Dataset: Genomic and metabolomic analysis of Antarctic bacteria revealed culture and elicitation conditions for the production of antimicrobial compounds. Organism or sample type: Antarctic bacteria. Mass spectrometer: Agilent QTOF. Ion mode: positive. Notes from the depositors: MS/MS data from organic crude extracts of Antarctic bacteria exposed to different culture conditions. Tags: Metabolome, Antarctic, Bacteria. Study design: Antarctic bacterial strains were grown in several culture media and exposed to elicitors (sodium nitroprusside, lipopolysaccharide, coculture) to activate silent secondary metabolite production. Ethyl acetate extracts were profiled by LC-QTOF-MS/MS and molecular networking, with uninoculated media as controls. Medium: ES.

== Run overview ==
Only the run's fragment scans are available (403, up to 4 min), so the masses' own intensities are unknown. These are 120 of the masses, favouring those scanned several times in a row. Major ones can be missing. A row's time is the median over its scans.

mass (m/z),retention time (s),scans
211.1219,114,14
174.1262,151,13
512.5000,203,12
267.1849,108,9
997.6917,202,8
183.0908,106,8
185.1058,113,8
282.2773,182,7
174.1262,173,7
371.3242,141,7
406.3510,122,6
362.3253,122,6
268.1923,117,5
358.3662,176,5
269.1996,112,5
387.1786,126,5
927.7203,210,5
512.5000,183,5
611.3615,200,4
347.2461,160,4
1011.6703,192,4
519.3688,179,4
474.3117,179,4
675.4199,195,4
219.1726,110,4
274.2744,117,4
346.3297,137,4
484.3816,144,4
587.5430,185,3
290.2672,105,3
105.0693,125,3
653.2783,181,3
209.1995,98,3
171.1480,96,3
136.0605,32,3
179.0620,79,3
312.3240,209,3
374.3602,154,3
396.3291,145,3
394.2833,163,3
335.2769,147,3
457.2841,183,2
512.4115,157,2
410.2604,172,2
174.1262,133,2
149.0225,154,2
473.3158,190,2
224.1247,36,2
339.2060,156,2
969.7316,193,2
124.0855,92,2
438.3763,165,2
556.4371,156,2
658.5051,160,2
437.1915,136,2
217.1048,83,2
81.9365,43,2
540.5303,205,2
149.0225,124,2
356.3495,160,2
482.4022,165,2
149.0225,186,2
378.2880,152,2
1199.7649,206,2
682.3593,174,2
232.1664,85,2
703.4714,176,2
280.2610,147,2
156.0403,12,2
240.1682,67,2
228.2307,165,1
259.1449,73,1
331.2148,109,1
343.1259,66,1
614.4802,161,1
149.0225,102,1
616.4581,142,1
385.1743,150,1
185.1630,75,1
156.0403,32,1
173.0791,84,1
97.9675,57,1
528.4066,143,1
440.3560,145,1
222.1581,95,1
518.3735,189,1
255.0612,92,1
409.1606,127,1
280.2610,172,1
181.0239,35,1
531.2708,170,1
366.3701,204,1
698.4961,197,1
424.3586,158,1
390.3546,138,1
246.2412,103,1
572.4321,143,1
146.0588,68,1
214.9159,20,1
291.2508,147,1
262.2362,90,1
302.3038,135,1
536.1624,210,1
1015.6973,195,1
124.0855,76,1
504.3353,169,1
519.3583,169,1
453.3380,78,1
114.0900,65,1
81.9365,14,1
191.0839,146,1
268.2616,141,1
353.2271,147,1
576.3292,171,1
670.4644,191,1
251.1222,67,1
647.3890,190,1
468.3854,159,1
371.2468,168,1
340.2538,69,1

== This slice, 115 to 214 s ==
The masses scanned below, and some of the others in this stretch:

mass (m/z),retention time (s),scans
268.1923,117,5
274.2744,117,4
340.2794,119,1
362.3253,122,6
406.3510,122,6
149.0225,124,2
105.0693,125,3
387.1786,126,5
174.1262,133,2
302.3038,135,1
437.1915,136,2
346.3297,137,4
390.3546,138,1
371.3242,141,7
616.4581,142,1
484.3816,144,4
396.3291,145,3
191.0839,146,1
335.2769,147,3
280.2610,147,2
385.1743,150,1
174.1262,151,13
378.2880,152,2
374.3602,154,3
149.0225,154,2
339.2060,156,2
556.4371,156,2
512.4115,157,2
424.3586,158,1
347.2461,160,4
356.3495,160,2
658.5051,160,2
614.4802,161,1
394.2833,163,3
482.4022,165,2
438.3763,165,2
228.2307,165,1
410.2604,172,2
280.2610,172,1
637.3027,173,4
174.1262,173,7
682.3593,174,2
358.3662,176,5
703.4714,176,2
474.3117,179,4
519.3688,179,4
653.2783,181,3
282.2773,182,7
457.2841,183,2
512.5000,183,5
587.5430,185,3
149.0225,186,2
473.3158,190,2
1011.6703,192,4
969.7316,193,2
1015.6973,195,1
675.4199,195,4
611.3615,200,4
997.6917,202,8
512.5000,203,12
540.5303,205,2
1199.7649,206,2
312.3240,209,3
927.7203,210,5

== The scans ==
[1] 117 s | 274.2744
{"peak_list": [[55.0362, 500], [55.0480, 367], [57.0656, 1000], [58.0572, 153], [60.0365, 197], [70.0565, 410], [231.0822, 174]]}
Ion formula C16H36NO2+; adduct and structure open. A better scan would help confirm this. Much of the strong signal is not assigned to this ion.

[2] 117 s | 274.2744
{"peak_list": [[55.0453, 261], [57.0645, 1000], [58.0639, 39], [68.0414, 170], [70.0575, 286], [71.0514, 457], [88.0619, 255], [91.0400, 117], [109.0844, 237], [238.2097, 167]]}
Ion formula C16H36NO2+; adduct and structure open. A better scan would help confirm this. Much of the strong signal is not assigned to this ion.

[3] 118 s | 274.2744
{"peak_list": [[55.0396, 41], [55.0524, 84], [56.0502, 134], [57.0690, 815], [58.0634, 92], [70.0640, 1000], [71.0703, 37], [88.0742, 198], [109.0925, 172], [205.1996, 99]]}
Ion formula C16H36NO2+; adduct and structure open. Confidence 0.99.
Peak formulas, by exact mass: m/z 55.0524 C4H7+ | m/z 56.0502 C3H6N+ | m/z 57.0690 C4H9+ | m/z 58.0634 C3H8N+ | m/z 70.0640 C4H8N+ | m/z 88.0742 C4H10NO+
Ranked candidates: Lauryldiethanolamine, CCCCCCCCCCCCN(CCO)CCO as [M+H]+ 32% | 2-[2-ethyldecyl(2-hydroxyethyl)amino]ethanol, CCCCCCCCC(CC)CN(CCO)CCO as [M+H]+ 5% | Palmitic acid, CCCCCCCCCCCCCCCC(=O)O as [M+NH4]+ 4% | other 59%

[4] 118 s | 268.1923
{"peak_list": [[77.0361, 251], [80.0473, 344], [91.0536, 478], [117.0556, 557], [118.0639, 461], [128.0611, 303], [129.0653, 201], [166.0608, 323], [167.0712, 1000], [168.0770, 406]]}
Formula candidates: C15H26NO3+ 0.27. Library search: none.

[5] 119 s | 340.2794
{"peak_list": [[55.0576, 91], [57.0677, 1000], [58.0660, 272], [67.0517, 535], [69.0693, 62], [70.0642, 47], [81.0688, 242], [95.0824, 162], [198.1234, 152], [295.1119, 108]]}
Best ion formula, uncertain: C18H39NNaO3+. This ion alone may not settle the call. Confidence 0.76.
Peak formulas, by exact mass: m/z 58.0660 C3H8N+ | m/z 69.0693 C5H9+ | m/z 70.0642 C4H8N+

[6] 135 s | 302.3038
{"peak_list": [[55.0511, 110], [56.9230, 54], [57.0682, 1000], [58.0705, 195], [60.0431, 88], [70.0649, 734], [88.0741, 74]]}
Ion formula C18H40NO2+; adduct and structure open. Confidence 0.99. Class: Fatty Acyls.
Peak formulas, by exact mass: m/z 57.0682 C4H9+ | m/z 60.0431 C2H6NO+ | m/z 70.0649 C4H8N+ | m/z 88.0741 C4H10NO+
Ranked candidates for C18H36O2 [M+NH4]+: ethyl hexadecanoate, CCCCCCCCCCCCCCCC(=O)OCC 14% | Hexyl laurate, CCCCCCCCCCCC(=O)OCCCCCC 14% | 6-methylheptyl decanoate, CCCCCCCCCC(=O)OCCCCCC(C)C 12% | 7-methyloctyl nonanoate, CCCCCCCCC(=O)OCCCCCCC(C)C (in silico) 3% | 8-methylnonyl octanoate, CCCCCCCC(=O)OCCCCCCCC(C)C (in silico) 3% | other 54%

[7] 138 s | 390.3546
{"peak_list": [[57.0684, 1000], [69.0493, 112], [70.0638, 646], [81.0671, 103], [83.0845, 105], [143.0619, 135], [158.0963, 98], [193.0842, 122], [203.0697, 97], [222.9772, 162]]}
Fragments with one fitting formula: 158.0963 C11H12N+, 83.0845 C6H11+, 70.0638 C4H8N+, 57.0684 C4H9+. Formula candidates: C22H48NO4+ 0.29. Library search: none.

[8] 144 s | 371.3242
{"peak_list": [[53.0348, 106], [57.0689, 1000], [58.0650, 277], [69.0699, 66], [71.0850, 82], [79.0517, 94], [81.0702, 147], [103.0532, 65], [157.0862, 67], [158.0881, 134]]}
Ion formula C21H43N2O3+; adduct and structure open. Confidence 0.99.
Peak formulas, by exact mass: m/z 57.0689 C4H9+ | m/z 58.0650 C3H8N+ | m/z 69.0699 C5H9+ | m/z 71.0850 C5H11+ | m/z 81.0702 C6H9+ | m/z 103.0532 C8H7+ | m/z 157.0862 C8H13O3+

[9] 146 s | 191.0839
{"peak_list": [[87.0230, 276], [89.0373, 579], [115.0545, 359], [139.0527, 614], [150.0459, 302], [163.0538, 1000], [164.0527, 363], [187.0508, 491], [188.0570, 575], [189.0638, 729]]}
Precursor loses C2H4 to 163.0538. Fragments with one fitting formula: 115.0545 C9H7+. No formula scored well. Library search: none.

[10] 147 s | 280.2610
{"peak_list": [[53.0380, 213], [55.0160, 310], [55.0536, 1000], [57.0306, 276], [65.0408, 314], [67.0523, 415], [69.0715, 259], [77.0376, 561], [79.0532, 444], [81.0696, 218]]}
Ion C18H34NO+, likely [M+H]+ of C18H33NO; structure open. Confidence 0.94.
Peak formulas, by exact mass: m/z 53.0380 C4H5+ | m/z 55.0160 C3H3O+ | m/z 55.0536 C4H7+ | m/z 77.0376 C6H5+ | m/z 79.0532 C6H7+ | m/z 81.0696 C6H9+

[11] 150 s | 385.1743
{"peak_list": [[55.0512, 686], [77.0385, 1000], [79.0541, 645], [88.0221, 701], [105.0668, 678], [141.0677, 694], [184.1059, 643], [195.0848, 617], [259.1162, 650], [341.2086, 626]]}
Fragments with one fitting formula: 79.0541 C6H7+, 77.0385 C6H5+. No formula scored well. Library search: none.

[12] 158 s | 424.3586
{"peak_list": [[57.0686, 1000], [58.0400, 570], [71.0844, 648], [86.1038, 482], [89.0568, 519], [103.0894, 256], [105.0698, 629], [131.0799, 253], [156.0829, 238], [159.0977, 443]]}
Ion formula C22H50NO6+; adduct and structure open. A better scan would help confirm this.

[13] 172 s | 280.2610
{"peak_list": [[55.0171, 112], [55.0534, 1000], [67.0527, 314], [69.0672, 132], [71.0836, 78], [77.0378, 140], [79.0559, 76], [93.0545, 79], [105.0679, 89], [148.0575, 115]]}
Ion formula C18H34NO+; adduct and structure open. Confidence 1.00.
Peak formulas, by exact mass: m/z 55.0171 C3H3O+ | m/z 55.0534 C4H7+ | m/z 67.0527 C5H7+ | m/z 77.0378 C6H5+ | m/z 105.0679 C8H9+

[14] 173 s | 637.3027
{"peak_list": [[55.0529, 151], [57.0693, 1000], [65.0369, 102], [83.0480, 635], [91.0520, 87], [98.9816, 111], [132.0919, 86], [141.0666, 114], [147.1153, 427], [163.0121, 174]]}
Formula only (level 4): C23H46N6O13, [M+Na]+.
Peak formulas, by exact mass: m/z 55.0529 C4H7+ | m/z 57.0693 C4H9+

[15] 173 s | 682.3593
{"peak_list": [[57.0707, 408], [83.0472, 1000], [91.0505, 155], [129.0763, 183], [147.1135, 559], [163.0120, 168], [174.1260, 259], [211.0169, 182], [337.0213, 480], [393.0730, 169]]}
Fragments with one fitting formula: 57.0707 C4H9+. No formula scored well. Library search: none.

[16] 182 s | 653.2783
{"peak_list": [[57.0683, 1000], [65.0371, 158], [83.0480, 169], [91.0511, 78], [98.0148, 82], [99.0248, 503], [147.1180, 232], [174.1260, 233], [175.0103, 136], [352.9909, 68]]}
Fragments with one fitting formula: 57.0683 C4H9+. No formula scored well. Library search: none.

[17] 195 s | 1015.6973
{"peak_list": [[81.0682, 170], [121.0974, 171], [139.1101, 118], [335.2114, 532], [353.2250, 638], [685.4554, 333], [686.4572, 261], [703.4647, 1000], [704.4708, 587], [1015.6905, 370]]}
Best ion formula, uncertain: C57H100NaO13+.
Peak formulas, by exact mass: m/z 685.4554 C37H65O11+ | m/z 1015.6905 C57H100NaO13+ precursor

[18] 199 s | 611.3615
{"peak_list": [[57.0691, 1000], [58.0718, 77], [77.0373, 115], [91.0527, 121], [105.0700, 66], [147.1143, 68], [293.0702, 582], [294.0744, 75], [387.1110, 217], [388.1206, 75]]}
Ion C40H52O3P+, likely [M+H]+ of C40H51O3P; structure open. Confidence 0.97. Class: Benzene and substituted derivatives.
Peak formulas, by exact mass: m/z 57.0691 C4H9+ | m/z 77.0373 C6H5+ | m/z 91.0527 C7H7+ | m/z 105.0700 C8H9+ | m/z 387.1110 C24H20O3P+
Ranked candidates for C40H51O3P [M+H]+: CC(C)(C)c1ccc(OP(=O)(Oc2ccc(C(C)(C)C)cc2C(C)(C)C)c2ccc(-c3ccccc3)cc2)c(C(C)(C)C)c1 7% | CC(C)(C)c1ccc(OP(Oc2ccccc2-c2ccccc2)Oc2ccc(C(C)(C)C)cc2C(C)(C)C)c(C(C)(C)C)c1 (in silico) 5% | CC(C)(C)c1ccc(OP(Oc2ccc(-c3ccccc3)cc2)Oc2ccc(C(C)(C)C)cc2C(C)(C)C)c(C(C)(C)C)c1 (in silico) 3% | other 85%

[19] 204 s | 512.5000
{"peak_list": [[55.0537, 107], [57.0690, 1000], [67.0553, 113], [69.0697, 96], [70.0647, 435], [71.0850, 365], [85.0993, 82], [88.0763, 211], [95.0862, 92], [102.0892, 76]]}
Formula candidates: C32H66NO3+ 0.75. Under C32H66NO3+: assigned ions: 95.0862 C7H11+, 88.0763 C4H10NO+, 85.0993 C6H13+, 71.0850 C5H11+, 70.0647 C4H8N+, 69.0697 C5H9+, 67.0553 C5H7+, 57.0690 C4H9+, 55.0537 C4H7+. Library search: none.

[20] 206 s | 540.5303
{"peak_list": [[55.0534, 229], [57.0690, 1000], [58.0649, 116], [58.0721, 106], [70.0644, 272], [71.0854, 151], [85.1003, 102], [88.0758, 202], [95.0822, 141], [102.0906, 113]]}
Fragments with one fitting formula: 88.0758 C4H10NO+, 85.1003 C6H13+, 71.0854 C5H11+, 70.0644 C4H8N+, 58.0649 C3H8N+, 57.0690 C4H9+, 55.0534 C4H7+. Formula candidates: C34H70NO3+ 0.36. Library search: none.

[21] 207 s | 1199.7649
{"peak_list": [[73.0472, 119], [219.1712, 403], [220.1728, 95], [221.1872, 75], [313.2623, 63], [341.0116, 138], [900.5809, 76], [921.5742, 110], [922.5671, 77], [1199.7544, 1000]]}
[M+Na]+ of C73H108O12, probably Antioxidant 1010, CC(C)(C)c1cc(CCC(=O)OCC(COC(=O)CCc2cc(C(C)(C)C)c(O)c(C(C)(C)C)c2)(COC(=O)CCc2cc(C(C)(C)C)c(O)c(C(C)(C)C)c2)COC(=O)CCc2cc(C(C)(C)C)c(O)c(C(C)(C)C)c2)cc(C(C)(C)C)c1O. Confidence 0.86. Class: Carboxylic acids and derivatives. A better scan would help confirm this.
Peak formulas, by exact mass: m/z 219.1712 C13H24NaO+
Ranked candidates for C73H108O12 [M+Na]+: Antioxidant 1010, CC(C)(C)c1cc(CCC(=O)OCC(COC(=O)CCc2cc(C(C)(C)C)c(O)c(C(C)(C)C)c2)(COC(=O)CCc2cc(C(C)(C)C)c(O)c(C(C)(C)C)c2)COC(=O)CCc2cc(C(C)(C)C)c(O)c(C(C)(C)C)c2)cc(C(C)(C)C)c1O 86% | other 14%

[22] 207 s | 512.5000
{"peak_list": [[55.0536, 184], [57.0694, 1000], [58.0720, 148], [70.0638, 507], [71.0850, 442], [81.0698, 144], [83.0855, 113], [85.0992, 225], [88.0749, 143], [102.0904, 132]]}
Formula candidates: C32H66NO3+ 0.73. Under C32H66NO3+: assigned ions: 102.0904 C5H12NO+, 88.0749 C4H10NO+, 85.0992 C6H13+, 83.0855 C6H11+, 81.0698 C6H9+, 71.0850 C5H11+, 70.0638 C4H8N+, 57.0694 C4H9+, 55.0536 C4H7+. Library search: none.

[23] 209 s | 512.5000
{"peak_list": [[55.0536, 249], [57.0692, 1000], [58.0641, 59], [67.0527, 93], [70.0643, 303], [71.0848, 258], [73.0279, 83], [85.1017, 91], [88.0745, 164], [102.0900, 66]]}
Formula candidates: C32H66NO3+ 0.79. Under C32H66NO3+: fragments: 102.0900 C5H12NO+, 88.0745 C4H10NO+, 85.1017 C6H13+, 73.0279 C3H5O2+, 71.0848 C5H11+, 70.0643 C4H8N+, 67.0527 C5H7+, 58.0641 C3H8N+, 57.0692 C4H9+, 55.0536 C4H7+. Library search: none.

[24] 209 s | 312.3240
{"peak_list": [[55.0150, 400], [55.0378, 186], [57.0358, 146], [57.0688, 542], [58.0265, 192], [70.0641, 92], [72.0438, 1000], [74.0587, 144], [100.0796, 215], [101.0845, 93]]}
Ion C20H42NO+, likely [M+H]+ of C20H41NO; structure open. Confidence 0.90. Class: Fatty Acyls.
Peak formulas, by exact mass: m/z 57.0688 C4H9+ | m/z 70.0641 C4H8N+ | m/z 72.0438 C3H6NO+ | m/z 74.0587 C3H8NO+

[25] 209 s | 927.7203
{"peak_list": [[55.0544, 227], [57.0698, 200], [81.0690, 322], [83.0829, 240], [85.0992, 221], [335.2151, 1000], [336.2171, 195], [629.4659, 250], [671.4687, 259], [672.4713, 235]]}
Best ion formula, uncertain: C57H99O9+. A better scan would help confirm this. Much of the strong signal is not assigned to this ion.

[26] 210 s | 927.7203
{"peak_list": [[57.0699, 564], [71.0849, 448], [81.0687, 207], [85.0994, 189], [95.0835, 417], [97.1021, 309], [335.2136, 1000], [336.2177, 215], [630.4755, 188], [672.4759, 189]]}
Best ion formula, uncertain: C55H100NaO9+. Confidence 0.81.
Peak formulas, by exact mass: m/z 57.0699 C4H9+ | m/z 71.0849 C5H11+ | m/z 85.0994 C6H13+ | m/z 97.1021 C7H13+

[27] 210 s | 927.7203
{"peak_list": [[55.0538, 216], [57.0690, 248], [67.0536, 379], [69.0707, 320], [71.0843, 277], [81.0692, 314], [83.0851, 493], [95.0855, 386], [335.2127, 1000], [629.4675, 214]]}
Ion formula C55H100NaO9+; adduct and structure open. Confidence 0.97. Class: Glycerolipids.
Peak formulas, by exact mass: m/z 55.0538 C4H7+ | m/z 57.0690 C4H9+ | m/z 67.0536 C5H7+ | m/z 69.0707 C5H9+ | m/z 71.0843 C5H11+ | m/z 81.0692 C6H9+ | m/z 83.0851 C6H11+ | m/z 95.0855 C7H11+ | m/z 629.4675 C37H66NaO6+

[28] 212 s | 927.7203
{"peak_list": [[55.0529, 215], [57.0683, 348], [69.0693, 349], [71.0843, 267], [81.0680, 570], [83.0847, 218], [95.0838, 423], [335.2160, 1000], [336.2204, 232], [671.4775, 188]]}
Best ion formula, uncertain: C55H100NaO9+.
Peak formulas, by exact mass: m/z 55.0529 C4H7+ | m/z 57.0683 C4H9+ | m/z 69.0693 C5H9+ | m/z 71.0843 C5H11+ | m/z 83.0847 C6H11+ | m/z 335.2160 C18H32NaO4+ | m/z 671.4775 C39H68NaO7+

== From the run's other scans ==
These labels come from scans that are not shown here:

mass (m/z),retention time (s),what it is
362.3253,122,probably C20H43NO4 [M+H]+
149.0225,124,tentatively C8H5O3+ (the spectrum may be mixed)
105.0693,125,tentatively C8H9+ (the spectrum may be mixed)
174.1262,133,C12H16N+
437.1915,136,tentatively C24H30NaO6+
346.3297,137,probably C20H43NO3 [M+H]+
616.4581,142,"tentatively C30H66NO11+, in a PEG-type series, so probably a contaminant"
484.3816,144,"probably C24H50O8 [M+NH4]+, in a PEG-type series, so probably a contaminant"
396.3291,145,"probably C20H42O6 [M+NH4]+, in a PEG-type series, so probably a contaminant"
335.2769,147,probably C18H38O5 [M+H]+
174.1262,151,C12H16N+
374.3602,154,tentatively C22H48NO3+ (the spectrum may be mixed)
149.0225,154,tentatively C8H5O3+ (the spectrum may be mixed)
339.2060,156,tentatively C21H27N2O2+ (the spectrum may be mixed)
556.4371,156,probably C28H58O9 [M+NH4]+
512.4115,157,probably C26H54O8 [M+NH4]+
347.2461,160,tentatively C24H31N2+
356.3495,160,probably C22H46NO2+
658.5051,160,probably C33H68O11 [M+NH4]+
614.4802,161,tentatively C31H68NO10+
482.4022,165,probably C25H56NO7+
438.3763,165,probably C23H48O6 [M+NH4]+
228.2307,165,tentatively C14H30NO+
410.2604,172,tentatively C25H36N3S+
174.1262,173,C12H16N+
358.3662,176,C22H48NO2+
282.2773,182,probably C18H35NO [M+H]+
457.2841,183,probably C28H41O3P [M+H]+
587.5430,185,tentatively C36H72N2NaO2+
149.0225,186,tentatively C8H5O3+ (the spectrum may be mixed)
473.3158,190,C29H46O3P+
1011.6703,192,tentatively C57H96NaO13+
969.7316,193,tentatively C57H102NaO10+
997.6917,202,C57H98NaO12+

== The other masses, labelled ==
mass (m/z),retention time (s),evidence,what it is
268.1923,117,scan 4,no label
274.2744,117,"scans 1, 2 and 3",probably C16H36NO2+ (the spectrum may be mixed)
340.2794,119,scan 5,tentatively C18H39NNaO3+
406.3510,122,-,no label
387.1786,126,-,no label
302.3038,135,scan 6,C18H40NO2+
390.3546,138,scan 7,no label
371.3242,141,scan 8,C21H43N2O3+
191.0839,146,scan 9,no label
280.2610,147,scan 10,probably C18H33NO [M+H]+
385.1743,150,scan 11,no label
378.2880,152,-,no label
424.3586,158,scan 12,probably C22H50NO6+
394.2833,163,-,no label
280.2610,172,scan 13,C18H34NO+
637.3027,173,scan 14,probably C23H46N6O13 [M+Na]+
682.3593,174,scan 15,no label
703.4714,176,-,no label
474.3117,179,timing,probably [M+NH4]+ of the molecule that gives 457.2841 (C28H41O3P)
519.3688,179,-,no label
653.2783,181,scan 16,no label
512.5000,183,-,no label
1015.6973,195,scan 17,tentatively C57H100NaO13+
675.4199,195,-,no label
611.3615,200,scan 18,probably C40H51O3P [M+H]+
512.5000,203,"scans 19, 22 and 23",no label
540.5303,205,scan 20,no label
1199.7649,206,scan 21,"likely Antioxidant 1010, C73H108O12 [M+Na]+, usually a lab contaminant"
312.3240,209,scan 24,probably C20H41NO [M+H]+
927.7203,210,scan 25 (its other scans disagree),tentatively C57H99O9+ (the spectrum may be mixed)

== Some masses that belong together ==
- At 183 s, 2 masses probably come from one molecule, C28H41O3P: 457.2841 [M+H]+ and 474.3117 [M+NH4]+.